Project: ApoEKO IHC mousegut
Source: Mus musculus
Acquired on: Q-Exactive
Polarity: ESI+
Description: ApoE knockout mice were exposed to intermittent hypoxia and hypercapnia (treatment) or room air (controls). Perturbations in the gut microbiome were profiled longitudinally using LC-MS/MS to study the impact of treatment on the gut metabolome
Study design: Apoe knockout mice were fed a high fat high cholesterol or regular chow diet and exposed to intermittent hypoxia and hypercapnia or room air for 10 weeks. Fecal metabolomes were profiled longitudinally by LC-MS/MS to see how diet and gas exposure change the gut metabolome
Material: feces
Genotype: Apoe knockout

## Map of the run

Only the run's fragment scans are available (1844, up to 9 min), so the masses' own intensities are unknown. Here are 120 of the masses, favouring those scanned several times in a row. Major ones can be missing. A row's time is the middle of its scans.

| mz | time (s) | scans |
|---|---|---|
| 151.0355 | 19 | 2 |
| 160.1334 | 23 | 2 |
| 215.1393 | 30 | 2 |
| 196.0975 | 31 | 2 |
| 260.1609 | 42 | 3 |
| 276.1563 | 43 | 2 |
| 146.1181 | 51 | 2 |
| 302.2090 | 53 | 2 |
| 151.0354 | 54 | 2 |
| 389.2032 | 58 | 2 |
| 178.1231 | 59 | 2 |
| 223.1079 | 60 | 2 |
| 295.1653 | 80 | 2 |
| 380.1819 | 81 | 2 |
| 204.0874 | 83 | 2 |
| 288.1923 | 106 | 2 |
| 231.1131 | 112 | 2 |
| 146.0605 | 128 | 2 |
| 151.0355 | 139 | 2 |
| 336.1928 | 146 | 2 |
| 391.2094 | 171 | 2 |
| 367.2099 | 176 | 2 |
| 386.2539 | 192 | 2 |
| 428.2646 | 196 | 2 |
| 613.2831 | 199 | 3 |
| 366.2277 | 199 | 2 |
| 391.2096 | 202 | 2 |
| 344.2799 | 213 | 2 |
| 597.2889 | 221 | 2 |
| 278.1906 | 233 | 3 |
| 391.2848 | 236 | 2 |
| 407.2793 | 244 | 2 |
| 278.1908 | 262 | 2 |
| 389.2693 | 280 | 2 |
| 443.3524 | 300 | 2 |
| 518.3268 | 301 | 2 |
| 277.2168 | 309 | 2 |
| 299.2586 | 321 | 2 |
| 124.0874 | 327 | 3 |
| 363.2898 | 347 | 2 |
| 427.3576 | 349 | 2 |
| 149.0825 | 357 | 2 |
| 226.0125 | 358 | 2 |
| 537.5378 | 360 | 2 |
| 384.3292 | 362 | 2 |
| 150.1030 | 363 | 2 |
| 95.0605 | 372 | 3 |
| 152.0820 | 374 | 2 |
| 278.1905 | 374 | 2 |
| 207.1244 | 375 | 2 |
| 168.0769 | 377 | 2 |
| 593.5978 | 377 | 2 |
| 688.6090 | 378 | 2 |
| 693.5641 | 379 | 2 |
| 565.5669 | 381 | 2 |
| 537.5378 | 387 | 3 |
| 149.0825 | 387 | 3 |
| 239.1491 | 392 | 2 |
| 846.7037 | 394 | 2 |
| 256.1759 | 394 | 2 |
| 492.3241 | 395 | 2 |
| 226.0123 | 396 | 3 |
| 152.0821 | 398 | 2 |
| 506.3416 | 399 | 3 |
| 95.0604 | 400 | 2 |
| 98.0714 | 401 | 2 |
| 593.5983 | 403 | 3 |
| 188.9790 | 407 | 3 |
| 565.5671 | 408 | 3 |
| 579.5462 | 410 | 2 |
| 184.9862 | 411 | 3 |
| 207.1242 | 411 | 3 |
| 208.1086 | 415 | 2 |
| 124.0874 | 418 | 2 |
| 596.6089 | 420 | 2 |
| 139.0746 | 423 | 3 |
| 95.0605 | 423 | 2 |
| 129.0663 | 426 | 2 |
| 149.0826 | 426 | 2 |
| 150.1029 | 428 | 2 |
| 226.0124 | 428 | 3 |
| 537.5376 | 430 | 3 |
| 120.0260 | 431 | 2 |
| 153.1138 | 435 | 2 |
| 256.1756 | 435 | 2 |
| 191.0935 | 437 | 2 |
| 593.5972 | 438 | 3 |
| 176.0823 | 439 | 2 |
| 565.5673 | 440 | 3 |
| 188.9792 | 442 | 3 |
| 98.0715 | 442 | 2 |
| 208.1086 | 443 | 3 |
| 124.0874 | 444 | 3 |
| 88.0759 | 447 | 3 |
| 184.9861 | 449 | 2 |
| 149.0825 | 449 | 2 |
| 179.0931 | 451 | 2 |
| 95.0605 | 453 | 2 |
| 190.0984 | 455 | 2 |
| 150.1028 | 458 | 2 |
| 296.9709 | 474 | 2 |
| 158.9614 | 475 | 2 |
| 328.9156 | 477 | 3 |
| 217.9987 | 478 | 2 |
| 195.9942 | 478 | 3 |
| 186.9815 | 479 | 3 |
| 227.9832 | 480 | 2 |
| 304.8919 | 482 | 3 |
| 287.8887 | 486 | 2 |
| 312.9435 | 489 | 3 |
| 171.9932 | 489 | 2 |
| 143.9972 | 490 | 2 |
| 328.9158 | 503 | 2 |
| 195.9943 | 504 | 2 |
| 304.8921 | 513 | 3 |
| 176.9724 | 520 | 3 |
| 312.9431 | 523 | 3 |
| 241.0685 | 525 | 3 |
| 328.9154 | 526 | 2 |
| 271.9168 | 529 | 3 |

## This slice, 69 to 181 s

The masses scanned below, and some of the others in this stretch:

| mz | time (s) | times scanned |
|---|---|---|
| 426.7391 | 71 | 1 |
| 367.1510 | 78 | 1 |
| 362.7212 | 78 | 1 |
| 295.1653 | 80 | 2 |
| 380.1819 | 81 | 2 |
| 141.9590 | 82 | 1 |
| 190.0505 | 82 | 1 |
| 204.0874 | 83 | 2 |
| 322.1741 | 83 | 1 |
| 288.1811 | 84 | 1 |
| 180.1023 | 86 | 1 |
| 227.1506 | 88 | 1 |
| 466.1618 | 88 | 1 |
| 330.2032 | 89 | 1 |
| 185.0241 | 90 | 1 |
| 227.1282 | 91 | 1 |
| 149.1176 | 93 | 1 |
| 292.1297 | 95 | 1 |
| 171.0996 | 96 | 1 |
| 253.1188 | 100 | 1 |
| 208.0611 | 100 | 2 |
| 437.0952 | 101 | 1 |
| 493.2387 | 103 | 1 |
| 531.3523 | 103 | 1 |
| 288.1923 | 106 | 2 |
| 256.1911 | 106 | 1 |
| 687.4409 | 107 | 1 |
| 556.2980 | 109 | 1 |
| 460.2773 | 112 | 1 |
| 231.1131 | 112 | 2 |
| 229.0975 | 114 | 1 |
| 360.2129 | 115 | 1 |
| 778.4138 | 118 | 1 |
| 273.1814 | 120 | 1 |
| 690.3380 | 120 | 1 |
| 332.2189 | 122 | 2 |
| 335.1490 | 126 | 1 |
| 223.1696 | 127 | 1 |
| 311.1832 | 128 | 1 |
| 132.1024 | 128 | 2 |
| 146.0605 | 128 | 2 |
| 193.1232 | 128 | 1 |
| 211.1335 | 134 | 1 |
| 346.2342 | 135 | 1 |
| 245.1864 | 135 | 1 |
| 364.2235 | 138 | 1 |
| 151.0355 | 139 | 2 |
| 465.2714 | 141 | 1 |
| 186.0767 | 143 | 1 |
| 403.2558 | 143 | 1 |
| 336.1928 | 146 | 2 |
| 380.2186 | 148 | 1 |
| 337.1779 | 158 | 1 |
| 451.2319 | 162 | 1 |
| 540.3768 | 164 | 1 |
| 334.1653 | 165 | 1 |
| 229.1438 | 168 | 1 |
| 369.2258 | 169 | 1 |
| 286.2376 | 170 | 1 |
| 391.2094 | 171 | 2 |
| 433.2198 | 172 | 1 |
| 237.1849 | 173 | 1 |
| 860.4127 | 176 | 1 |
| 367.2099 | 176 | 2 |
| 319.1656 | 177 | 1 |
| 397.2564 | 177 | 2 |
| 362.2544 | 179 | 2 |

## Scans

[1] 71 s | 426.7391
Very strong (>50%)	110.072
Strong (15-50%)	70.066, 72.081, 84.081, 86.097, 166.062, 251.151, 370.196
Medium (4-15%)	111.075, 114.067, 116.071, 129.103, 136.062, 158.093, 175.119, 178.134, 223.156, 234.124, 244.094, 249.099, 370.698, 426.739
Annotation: Fragments with one fitting formula: 136.062 C5H6N5+, 116.071 C5H10NO2+, 114.067 C4H8N3O+, 110.072 C5H8N3+, 86.097 C5H12N+, 84.081 C5H10N+, 72.081 C4H10N+, 70.066 C4H8N+.

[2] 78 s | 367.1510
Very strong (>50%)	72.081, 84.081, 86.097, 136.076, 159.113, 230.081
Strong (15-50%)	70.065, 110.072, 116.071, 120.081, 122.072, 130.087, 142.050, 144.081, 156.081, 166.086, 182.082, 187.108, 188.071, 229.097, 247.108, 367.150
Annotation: Best ion formula, uncertain: C17H23N2O7+. The call may need more than this one scan.
Candidates for C17H22N2O7 [M+H]+, with the chance of each: Tryptophan 2-C-mannoside, NC(Cc1c(C2OC(CO)C(O)C(O)C2O)[nH]c2ccccc12)C(=O)O: 0.29 | 1-beta-D-Glucopyranosyl-L-tryptophan, NC(Cc1cn(C2OC(CO)C(O)C(O)C2O)c2ccccc12)C(=O)O: 0.09 | other: 0.62
Annotated peaks: 367.150 = C17H23N2O7+ (precursor) | 247.108 = C13H15N2O3+ | 230.081 = C13H12NO3+ | 229.097 = C13H13N2O2+ | 188.071 = C11H10NO2+ | 187.108 = C8H15N2O3+ | 182.082 = C9H12NO3+ | 166.086 = C9H12NO2+ | 159.113 = C7H15N2O2+ | 156.081 = C11H10N+ | 144.081 = C10H10N+ | 142.050 = C6H8NO3+ | 136.076 = C8H10NO+ | 130.087 = C6H12NO2+ | 120.081 = C8H10N+ | 116.071 = C5H10NO2+ | 86.097 = C5H12N+ | 84.081 = C5H10N+ | 72.081 = C4H10N+ | 70.065 = C4H8N+

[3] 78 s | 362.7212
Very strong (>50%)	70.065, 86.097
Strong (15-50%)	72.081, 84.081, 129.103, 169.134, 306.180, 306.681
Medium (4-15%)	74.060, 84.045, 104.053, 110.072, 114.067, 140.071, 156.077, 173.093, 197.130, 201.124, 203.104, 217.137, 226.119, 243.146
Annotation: Fragments with one fitting formula: 156.077 C6H10N3O2+, 140.071 C7H10NO2+, 129.103 C6H13N2O+, 114.067 C4H8N3O+, 110.072 C5H8N3+, 86.097 C5H12N+, 84.081 C5H10N+, 84.045 C4H6NO+, 74.060 C3H8NO+, 72.081 C4H10N+, 70.065 C4H8N+.

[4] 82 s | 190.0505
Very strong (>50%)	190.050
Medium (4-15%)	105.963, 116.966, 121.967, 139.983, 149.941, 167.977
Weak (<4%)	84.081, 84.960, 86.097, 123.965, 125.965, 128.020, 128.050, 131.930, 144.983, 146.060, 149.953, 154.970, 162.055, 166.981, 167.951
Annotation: Best ion formula, uncertain: C10H8NO3+. This scan alone may not settle the call.

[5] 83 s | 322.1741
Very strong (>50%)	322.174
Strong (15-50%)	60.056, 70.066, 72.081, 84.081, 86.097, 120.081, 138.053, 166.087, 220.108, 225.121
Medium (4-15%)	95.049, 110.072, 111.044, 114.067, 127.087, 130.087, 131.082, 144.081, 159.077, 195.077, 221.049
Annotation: C14H25N3NaO4+; most likely C14H25N3O4 as [M+Na]+. No structure assigned. This scan alone may not settle the call.
Annotated peaks: 322.174 = C14H25N3NaO4+ (precursor) | 225.121 = C9H18N2NaO3+ (C5H7NO lost) | 220.108 = C11H14N3O2+ | 195.077 = C9H11N2O3+ | 166.087 = C9H12NO2+ | 159.077 = C6H11N2O3+ | 144.081 = C10H10N+ | 138.053 = C5H9NNaO2+ | 131.082 = C5H11N2O2+ | 130.087 = C6H12NO2+ | 127.087 = C6H11N2O+ | 120.081 = C8H10N+ | 114.067 = C4H8N3O+ | 111.044 = C6H7O2+ | 110.072 = C5H8N3+ | 95.049 = C6H7O+ | 86.097 = C5H12N+ | 84.081 = C5H10N+ | 72.081 = C4H10N+ | 70.066 = C4H8N+

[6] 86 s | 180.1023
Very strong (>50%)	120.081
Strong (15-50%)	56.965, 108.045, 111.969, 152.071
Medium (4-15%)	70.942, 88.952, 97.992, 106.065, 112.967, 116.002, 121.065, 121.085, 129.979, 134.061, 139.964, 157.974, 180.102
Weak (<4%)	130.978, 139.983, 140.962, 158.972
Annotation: [M+H]+ of C10H13NO2, probably Methyl l-phenylalaninate, COC(=O)C(N)Cc1ccccc1. Class: Carboxylic acids and derivatives.
Candidates for C10H13NO2 [M+H]+, with the chance of each: Methyl l-phenylalaninate, COC(=O)C(N)Cc1ccccc1: 0.89 | other: 0.11
Annotated peaks: 180.102 = C10H14NO2+ (precursor) | 152.071 = C8H10NO2+ (C2H4 lost) | 134.061 = C8H8NO+ (C2H6O lost) | 121.065 = C8H9O+ (C2H5NO lost) | 120.081 = C8H10N+ phenylalanine immonium | 108.045 = C6H6NO+ (C4H8O lost) | 106.065 = C7H8N+ (C3H6O2 lost)

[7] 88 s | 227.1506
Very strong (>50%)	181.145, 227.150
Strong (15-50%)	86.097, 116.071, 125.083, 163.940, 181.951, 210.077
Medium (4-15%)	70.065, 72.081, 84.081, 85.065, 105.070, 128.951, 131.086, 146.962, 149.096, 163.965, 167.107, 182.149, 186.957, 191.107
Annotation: C10H19N4O2+; most likely C10H18N4O2 as [M+H]+. No structure assigned. Class: Carboxylic acids and derivatives.
Annotated peaks: 227.150 = C10H19N4O2+ (precursor) | 181.145 = C9H17N4+ (CH2O2 lost) | 125.083 = C5H9N4+ | 116.071 = C5H10NO2+ | 105.070 = C8H9+ | 86.097 = C5H12N+ | 85.065 = C5H9O+ | 84.081 = C5H10N+ | 72.081 = C4H10N+ | 70.065 = C4H8N+

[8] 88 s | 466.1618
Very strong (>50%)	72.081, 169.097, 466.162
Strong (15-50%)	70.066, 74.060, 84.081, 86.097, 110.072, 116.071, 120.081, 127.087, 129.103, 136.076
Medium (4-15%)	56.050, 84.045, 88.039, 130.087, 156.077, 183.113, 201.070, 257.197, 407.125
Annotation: Ranked ion formulas (unconfirmed): C24H24N3O7+, score 0.75. If right, neutral C24H23N3O7, [M+H]+. Assuming C24H24N3O7+: fragments: 407.125 C22H19N2O6+, 201.070 C16H9+, 183.113 C9H15N2O2+, 169.097 C8H13N2O2+, 156.077 C6H10N3O2+, 136.076 C8H10NO+, 130.087 C6H12NO2+, 129.103 C6H13N2O+, 127.087 C6H11N2O+, 120.081 C8H10N+, 116.071 C5H10NO2+, 110.072 C5H8N3+, 88.039 C3H6NO2+, 86.097 C5H12N+, 84.081 C5H10N+, 84.045 C4H6NO+, 74.060 C3H8NO+, 72.081 C4H10N+, 70.066 C4H8N+, 56.050 C3H6N+.

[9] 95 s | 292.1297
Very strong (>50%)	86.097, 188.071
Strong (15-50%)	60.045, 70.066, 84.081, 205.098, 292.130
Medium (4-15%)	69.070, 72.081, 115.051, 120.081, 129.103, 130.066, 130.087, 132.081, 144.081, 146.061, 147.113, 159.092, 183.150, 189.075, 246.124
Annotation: Likely NC(CO)C(=O)NC(Cc1c[nH]c2ccccc12)C(=O)O or a close isomer (C14H17N3O4, [M+H]+). Class: Carboxylic acids and derivatives.
Annotated peaks: 292.130 = C14H18N3O4+ (precursor) | 246.124 = C13H16N3O2+ (CH2O2 lost) | 205.098 = C11H13N2O2+ (C3H5NO2 lost) | 188.071 = C11H10NO2+ | 159.092 = C10H11N2+ | 146.061 = C9H8NO+ | 144.081 = C10H10N+ | 132.081 = C9H10N+ | 130.087 = C6H12NO2+ | 130.066 = C9H8N+ | 129.103 = C6H13N2O+ | 120.081 = C8H10N+ | 115.051 = C4H7N2O2+ | 86.097 = C5H12N+ | 84.081 = C5H10N+ | 72.081 = C4H10N+ | 70.066 = C4H8N+ | 69.070 = C5H9+ | 60.045 = C2H6NO+

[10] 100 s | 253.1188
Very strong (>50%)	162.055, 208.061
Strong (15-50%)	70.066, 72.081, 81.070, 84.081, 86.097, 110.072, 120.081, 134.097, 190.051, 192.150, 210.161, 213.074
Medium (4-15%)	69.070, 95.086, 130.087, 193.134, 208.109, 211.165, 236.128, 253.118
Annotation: Best ion formula, uncertain: C12H17N2O4+.
Annotated peaks: 253.118 = C12H17N2O4+ (precursor) | 208.061 = C10H10NO4+ (C2H7N lost) | 190.051 = C10H8NO3+ | 162.055 = C9H8NO2+ (C3H9NO2 lost) | 134.097 = C9H12N+ | 130.087 = C6H12NO2+ | 120.081 = C8H10N+ | 95.086 = C7H11+ | 86.097 = C5H12N+ | 84.081 = C5H10N+ | 81.070 = C6H9+ | 72.081 = C4H10N+ | 70.066 = C4H8N+ | 69.070 = C5H9+

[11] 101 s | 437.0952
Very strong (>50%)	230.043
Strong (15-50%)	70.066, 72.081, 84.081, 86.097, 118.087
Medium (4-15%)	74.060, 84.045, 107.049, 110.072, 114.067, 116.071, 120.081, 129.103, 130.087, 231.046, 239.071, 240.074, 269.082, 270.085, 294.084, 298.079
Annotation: Fragments with one fitting formula: 130.087 C6H12NO2+, 129.103 C6H13N2O+, 120.081 C8H10N+, 118.087 C5H12NO2+, 116.071 C5H10NO2+, 114.067 C4H8N3O+, 110.072 C5H8N3+, 107.049 C7H7O+, 86.097 C5H12N+, 84.081 C5H10N+, 84.045 C4H6NO+, 74.060 C3H8NO+, 72.081 C4H10N+, 70.066 C4H8N+.

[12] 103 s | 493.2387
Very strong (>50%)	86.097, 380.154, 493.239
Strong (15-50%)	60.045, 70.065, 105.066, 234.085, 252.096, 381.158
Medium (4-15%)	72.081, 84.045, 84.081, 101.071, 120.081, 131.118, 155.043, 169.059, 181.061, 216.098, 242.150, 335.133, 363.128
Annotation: C20H34N6NaO7+; most likely C20H34N6O7 as [M+Na]+. No structure assigned. This scan alone may not settle the call.
Annotated peaks: 493.239 = C20H34N6NaO7+ (precursor) | 380.154 = C14H23N5NaO6+ | 363.128 = C14H20N4NaO6+ | 335.133 = C13H20N4NaO5+ | 252.096 = C9H15N3NaO4+ | 242.150 = C11H20N3O3+ | 234.085 = C9H13N3NaO3+ | 216.098 = C8H14N3O4+ | 181.061 = C8H9N2O3+ | 169.059 = C5H10N2NaO3+ | 155.043 = C4H8N2NaO3+ | 131.118 = C6H15N2O+ | 120.081 = C8H10N+ | 105.066 = C3H9N2O2+ | 101.071 = C4H9N2O+ | 86.097 = C5H12N+ | 84.081 = C5H10N+ | 84.045 = C4H6NO+ | 72.081 = C4H10N+ | 70.065 = C4H8N+ | 60.045 = C2H6NO+

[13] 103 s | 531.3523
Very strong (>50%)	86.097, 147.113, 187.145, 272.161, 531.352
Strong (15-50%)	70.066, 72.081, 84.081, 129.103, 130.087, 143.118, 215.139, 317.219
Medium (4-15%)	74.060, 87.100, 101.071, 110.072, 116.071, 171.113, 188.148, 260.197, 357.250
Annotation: Fragments with one fitting formula: 147.113 C6H15N2O2+, 143.118 C7H15N2O+, 130.087 C6H12NO2+, 129.103 C6H13N2O+, 116.071 C5H10NO2+, 110.072 C5H8N3+, 101.071 C4H9N2O+, 86.097 C5H12N+, 84.081 C5H10N+, 74.060 C3H8NO+, 72.081 C4H10N+, 70.066 C4H8N+.

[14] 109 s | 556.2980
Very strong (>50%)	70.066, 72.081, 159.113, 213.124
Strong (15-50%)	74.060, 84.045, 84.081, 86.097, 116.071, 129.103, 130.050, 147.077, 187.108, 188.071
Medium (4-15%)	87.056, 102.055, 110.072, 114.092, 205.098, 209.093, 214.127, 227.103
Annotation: C25H42N5O9+; most likely C25H41N5O9 as [M+H]+. No structure assigned. Another ion of the same compound would help confirm this.
Annotated peaks: 227.103 = C10H15N2O4+ | 213.124 = C10H17N2O3+ | 209.093 = C10H13N2O3+ | 205.098 = C11H13N2O2+ | 188.071 = C11H10NO2+ | 187.108 = C8H15N2O3+ | 159.113 = C7H15N2O2+ | 147.077 = C5H11N2O3+ | 130.050 = C5H8NO3+ | 129.103 = C6H13N2O+ | 116.071 = C5H10NO2+ | 114.092 = C6H12NO+ | 110.072 = C5H8N3+ | 102.055 = C4H8NO2+ | 87.056 = C3H7N2O+ | 86.097 = C5H12N+ | 84.081 = C5H10N+ | 84.045 = C4H6NO+ | 74.060 = C3H8NO+ | 72.081 = C4H10N+ | 70.066 = C4H8N+

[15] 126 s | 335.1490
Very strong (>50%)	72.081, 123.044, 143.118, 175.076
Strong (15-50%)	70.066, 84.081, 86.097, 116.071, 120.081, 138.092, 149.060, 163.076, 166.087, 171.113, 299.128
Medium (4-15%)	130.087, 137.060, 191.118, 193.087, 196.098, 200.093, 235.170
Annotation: Losses from the precursor: 2 H2O to 299.128. Fragments with one fitting formula: 171.113 C8H15N2O2+, 143.118 C7H15N2O+, 138.092 C8H12NO+, 137.060 C8H9O2+, 130.087 C6H12NO2+, 123.044 C7H7O2+, 120.081 C8H10N+, 116.071 C5H10NO2+, 86.097 C5H12N+, 84.081 C5H10N+, 72.081 C4H10N+, 70.066 C4H8N+.

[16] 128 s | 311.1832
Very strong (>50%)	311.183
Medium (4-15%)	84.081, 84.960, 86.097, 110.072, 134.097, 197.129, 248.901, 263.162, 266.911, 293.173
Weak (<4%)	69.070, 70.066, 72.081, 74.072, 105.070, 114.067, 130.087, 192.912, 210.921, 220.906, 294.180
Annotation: Losses from the precursor: H2O to 293.173. Fragments with one fitting formula: 134.097 C9H12N+, 130.087 C6H12NO2+, 114.067 C4H8N3O+, 110.072 C5H8N3+, 105.070 C8H9+, 86.097 C5H12N+, 84.081 C5H10N+, 74.072 C2H8N3+, 72.081 C4H10N+, 70.066 C4H8N+, 69.070 C5H9+.

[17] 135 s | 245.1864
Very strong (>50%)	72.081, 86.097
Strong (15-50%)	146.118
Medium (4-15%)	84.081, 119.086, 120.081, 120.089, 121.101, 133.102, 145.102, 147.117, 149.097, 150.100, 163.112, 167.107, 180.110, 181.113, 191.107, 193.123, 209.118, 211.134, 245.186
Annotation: C12H25N2O3+; most likely C12H24N2O3 as [M+H]+. No structure assigned. Class: Carboxylic acids and derivatives. This scan alone may not settle the call.
Annotated peaks: 245.186 = C12H25N2O3+ (precursor) | 167.107 = C10H15O2+ | 163.112 = C11H15O+ | 149.097 = C10H13O+ | 147.117 = C11H15+ | 146.118 = C7H16NO2+ (C5H9NO lost) | 145.102 = C11H13+ | 133.102 = C10H13+ | 121.101 = C9H13+ | 120.081 = C8H10N+ | 119.086 = C9H11+ | 86.097 = C5H12N+ | 84.081 = C5H10N+ | 72.081 = C4H10N+

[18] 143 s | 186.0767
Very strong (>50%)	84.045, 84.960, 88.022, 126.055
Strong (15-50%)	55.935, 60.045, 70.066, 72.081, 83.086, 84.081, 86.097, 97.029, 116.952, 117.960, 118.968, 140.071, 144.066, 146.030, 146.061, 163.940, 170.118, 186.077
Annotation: Best ion formula, uncertain: C8H12NO4+. Another ion of the same compound would help confirm this.
Annotated peaks: 186.077 = C8H12NO4+ (precursor) | 144.066 = C6H10NO3+ (C2H2O lost) | 140.071 = C7H10NO2+ (CH2O2 lost) | 126.055 = C6H8NO2+ (C2H4O2 lost) | 97.029 = C5H5O2+ (C3H7NO2 lost) | 86.097 = C5H12N+ (C3O4 lost) | 84.081 = C5H10N+ | 84.045 = C4H6NO+ | 83.086 = C6H11+ | 72.081 = C4H10N+ | 70.066 = C4H8N+ | 60.045 = C2H6NO+

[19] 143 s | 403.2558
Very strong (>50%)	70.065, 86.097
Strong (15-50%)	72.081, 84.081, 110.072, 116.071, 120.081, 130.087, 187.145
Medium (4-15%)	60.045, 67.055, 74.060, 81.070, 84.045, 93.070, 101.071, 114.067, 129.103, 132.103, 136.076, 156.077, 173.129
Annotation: C18H35N4O6+; most likely C18H34N4O6 as [M+H]+. No structure assigned.
Annotated peaks: 187.145 = C9H19N2O2+ | 173.129 = C8H17N2O2+ | 156.077 = C6H10N3O2+ | 136.076 = C8H10NO+ | 132.103 = C6H14NO2+ | 130.087 = C6H12NO2+ | 129.103 = C6H13N2O+ | 120.081 = C8H10N+ | 116.071 = C5H10NO2+ | 114.067 = C4H8N3O+ | 110.072 = C5H8N3+ | 101.071 = C4H9N2O+ | 93.070 = C7H9+ | 86.097 = C5H12N+ | 84.081 = C5H10N+ | 84.045 = C4H6NO+ | 81.070 = C6H9+ | 74.060 = C3H8NO+ | 72.081 = C4H10N+ | 70.065 = C4H8N+ | 67.055 = C5H7+ | 60.045 = C2H6NO+

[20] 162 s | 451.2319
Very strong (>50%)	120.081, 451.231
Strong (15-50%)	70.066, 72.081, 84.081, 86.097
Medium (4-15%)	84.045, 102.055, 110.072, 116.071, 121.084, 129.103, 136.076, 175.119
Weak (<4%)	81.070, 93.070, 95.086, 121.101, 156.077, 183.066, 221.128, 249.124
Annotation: Fragments with one fitting formula: 136.076 C8H10NO+, 129.103 C6H13N2O+, 120.081 C8H10N+, 116.071 C5H10NO2+, 110.072 C5H8N3+, 102.055 C4H8NO2+, 86.097 C5H12N+, 84.081 C5H10N+, 84.045 C4H6NO+, 72.081 C4H10N+, 70.066 C4H8N+.

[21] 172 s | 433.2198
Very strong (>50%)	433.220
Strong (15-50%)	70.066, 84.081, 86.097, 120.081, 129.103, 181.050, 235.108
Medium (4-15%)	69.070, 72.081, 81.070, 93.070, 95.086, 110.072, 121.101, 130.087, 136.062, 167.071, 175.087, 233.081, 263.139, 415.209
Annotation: Losses from the precursor: H2O to 415.209. Ranked ion formulas (unconfirmed): C20H29N6O5+, score 0.68; C19H33N2O9+, score 0.14. If right, neutral C20H28N6O5, [M+H]+. Assuming C20H29N6O5+: assigned ions: 415.209 C20H27N6O4+, 263.139 C14H19N2O3+, 235.108 C12H15N2O3+, 233.081 C13H13O4+, 181.050 C9H9O4+, 175.087 C10H11N2O+, 167.071 C9H11O3+, 136.062 C5H6N5+, 130.087 C6H12NO2+, 129.103 C6H13N2O+, 121.101 C9H13+, 120.081 C8H10N+, 110.072 C5H8N3+, 95.086 C7H11+, 93.070 C7H9+, 86.097 C5H12N+, 84.081 C5H10N+, 81.070 C6H9+, 72.081 C4H10N+, 70.066 C4H8N+, 69.070 C5H9+.

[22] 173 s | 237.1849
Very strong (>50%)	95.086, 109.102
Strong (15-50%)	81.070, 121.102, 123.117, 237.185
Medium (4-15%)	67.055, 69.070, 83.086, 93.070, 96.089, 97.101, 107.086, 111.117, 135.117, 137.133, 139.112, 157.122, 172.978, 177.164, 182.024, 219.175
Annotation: C15H25O2+; most likely C15H24O2 as [M+H]+. No structure assigned.
Annotated peaks: 237.185 = C15H25O2+ (precursor) | 219.175 = C15H23O+ (H2O lost) | 177.164 = C13H21+ (C2H4O2 lost) | 157.122 = C9H17O2+ (C6H8 lost) | 139.112 = C9H15O+ (C6H10O lost) | 137.133 = C10H17+ | 135.117 = C10H15+ | 123.117 = C9H15+ | 121.102 = C9H13+ | 111.117 = C8H15+ | 109.102 = C8H13+ | 107.086 = C8H11+ | 97.101 = C7H13+ | 95.086 = C7H11+ | 93.070 = C7H9+ | 83.086 = C6H11+ | 81.070 = C6H9+ | 69.070 = C5H9+ | 67.055 = C5H7+

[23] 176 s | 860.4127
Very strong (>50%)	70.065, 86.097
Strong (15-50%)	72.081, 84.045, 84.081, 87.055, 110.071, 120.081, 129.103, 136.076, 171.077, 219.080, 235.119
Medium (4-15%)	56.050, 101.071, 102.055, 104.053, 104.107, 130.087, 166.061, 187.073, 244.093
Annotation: Fragments with one fitting formula: 171.077 C7H11N2O3+, 136.076 C8H10NO+, 130.087 C6H12NO2+, 129.103 C6H13N2O+, 120.081 C8H10N+, 110.071 C5H8N3+, 104.107 C5H14NO+, 102.055 C4H8NO2+, 101.071 C4H9N2O+, 87.055 C3H7N2O+, 86.097 C5H12N+, 84.081 C5H10N+, 84.045 C4H6NO+, 72.081 C4H10N+, 70.065 C4H8N+, 56.050 C3H6N+.

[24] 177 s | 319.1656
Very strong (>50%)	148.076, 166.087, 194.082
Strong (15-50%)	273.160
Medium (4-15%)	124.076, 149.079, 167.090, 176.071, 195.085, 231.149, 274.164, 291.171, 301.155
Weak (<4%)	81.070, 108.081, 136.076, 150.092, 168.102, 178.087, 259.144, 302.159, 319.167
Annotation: C17H23N2O4+; most likely C17H22N2O4 as [M+H]+. No structure assigned.
Annotated peaks: 319.167 = C17H23N2O4+ (precursor) | 301.155 = C17H21N2O3+ (H2O lost) | 291.171 = C16H23N2O3+ (CO lost) | 273.160 = C16H21N2O2+ (CH2O2 lost) | 231.149 = C14H19N2O+ (C3H4O3 lost) | 194.082 = C10H12NO3+ | 176.071 = C10H10NO2+ | 166.087 = C9H12NO2+ | 148.076 = C9H10NO+ | 124.076 = C7H10NO+

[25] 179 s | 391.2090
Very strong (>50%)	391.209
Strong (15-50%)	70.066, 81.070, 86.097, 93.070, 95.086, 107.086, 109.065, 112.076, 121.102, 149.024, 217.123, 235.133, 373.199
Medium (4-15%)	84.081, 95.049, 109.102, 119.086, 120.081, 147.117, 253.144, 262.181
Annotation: Losses from the precursor: H2O to 373.199. Fragments with one fitting formula: 147.117 C11H15+, 121.102 C9H13+, 120.081 C8H10N+, 119.086 C9H11+, 112.076 C6H10NO+, 109.102 C8H13+, 109.065 C7H9O+, 107.086 C8H11+, 95.086 C7H11+, 95.049 C6H7O+, 93.070 C7H9+, 86.097 C5H12N+, 84.081 C5H10N+, 81.070 C6H9+, 70.066 C4H8N+.

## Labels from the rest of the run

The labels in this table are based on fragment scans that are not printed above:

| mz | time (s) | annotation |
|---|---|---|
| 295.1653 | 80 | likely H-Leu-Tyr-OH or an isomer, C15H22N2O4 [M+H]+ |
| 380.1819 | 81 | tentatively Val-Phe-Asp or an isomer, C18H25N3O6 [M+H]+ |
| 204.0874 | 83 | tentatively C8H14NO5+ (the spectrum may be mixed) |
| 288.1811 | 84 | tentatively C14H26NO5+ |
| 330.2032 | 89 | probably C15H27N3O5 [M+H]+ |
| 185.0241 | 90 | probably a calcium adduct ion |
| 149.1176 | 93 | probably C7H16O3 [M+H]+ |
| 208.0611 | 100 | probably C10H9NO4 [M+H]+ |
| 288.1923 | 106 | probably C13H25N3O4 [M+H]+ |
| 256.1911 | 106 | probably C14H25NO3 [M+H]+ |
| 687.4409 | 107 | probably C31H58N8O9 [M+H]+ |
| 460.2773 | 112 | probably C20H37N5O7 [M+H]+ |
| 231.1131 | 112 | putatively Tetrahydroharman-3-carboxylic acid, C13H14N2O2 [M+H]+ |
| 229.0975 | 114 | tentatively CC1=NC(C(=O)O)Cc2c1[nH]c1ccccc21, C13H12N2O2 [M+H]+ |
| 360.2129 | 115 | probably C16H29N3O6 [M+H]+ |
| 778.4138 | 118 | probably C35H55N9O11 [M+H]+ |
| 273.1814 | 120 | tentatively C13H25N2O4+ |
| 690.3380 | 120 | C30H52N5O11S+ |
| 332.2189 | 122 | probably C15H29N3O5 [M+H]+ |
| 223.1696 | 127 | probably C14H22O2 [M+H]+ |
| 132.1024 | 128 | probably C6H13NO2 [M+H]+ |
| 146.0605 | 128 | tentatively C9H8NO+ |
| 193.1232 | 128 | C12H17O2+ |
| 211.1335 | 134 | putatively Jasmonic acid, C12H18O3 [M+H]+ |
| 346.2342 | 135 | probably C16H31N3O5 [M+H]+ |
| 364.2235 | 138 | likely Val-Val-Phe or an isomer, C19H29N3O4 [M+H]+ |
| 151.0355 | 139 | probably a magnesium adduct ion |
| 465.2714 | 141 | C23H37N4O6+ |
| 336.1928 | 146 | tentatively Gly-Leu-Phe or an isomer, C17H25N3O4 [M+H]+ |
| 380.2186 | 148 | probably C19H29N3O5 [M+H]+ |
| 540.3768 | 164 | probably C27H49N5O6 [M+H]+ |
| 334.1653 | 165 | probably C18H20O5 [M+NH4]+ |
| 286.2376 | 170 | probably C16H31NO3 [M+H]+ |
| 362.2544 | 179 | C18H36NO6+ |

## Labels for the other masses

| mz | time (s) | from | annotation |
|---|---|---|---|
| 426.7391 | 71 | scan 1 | unknown |
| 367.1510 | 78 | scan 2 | tentatively C17H23N2O7+ |
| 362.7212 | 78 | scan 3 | unknown |
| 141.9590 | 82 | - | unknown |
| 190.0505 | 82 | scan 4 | tentatively C10H8NO3+ |
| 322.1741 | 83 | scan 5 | probably C14H25N3O4 [M+Na]+ |
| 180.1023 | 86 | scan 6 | likely Methyl l-phenylalaninate, C10H13NO2 [M+H]+ |
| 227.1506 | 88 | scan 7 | probably C10H18N4O2 [M+H]+ |
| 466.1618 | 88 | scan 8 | unknown |
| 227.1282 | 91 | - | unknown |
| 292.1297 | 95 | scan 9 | likely NC(CO)C(=O)NC(Cc1c[nH]c2ccccc12)C(=O)O or an isomer, C14H17N3O4 [M+H]+ |
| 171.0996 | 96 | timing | probably [M+Na]+ of the molecule that gives 149.1176 (C7H16O3) |
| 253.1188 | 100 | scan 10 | tentatively C12H17N2O4+ |
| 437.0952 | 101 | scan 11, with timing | probably [2M+Na]+ of the molecule that gives 208.0611 (C10H9NO4) |
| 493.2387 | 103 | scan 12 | probably C20H34N6O7 [M+Na]+ |
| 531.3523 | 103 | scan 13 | unknown |
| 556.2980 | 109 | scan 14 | probably C25H41N5O9 [M+H]+ |
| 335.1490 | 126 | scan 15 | unknown |
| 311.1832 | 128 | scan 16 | unknown |
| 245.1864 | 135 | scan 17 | probably C12H24N2O3 [M+H]+ |
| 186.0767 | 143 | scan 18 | tentatively C8H12NO4+ |
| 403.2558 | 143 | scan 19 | probably C18H34N4O6 [M+H]+ |
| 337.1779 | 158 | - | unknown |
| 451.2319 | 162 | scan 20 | unknown |
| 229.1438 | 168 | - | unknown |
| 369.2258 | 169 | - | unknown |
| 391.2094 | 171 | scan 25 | unknown |
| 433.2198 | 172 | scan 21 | unknown |
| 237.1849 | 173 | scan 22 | probably C15H24O2 [M+H]+ |
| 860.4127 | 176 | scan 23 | unknown |
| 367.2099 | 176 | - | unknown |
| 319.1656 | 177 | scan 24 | probably C17H22N2O4 [M+H]+ |
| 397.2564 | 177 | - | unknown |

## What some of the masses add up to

- At 93 s, 2 masses probably come from one molecule, C7H16O3: 149.1176 [M+H]+ and 171.0996 [M+Na]+.
- At 100 s, 2 masses probably come from one molecule, C10H9NO4: 208.0611 [M+H]+ and 437.0952 [2M+Na]+.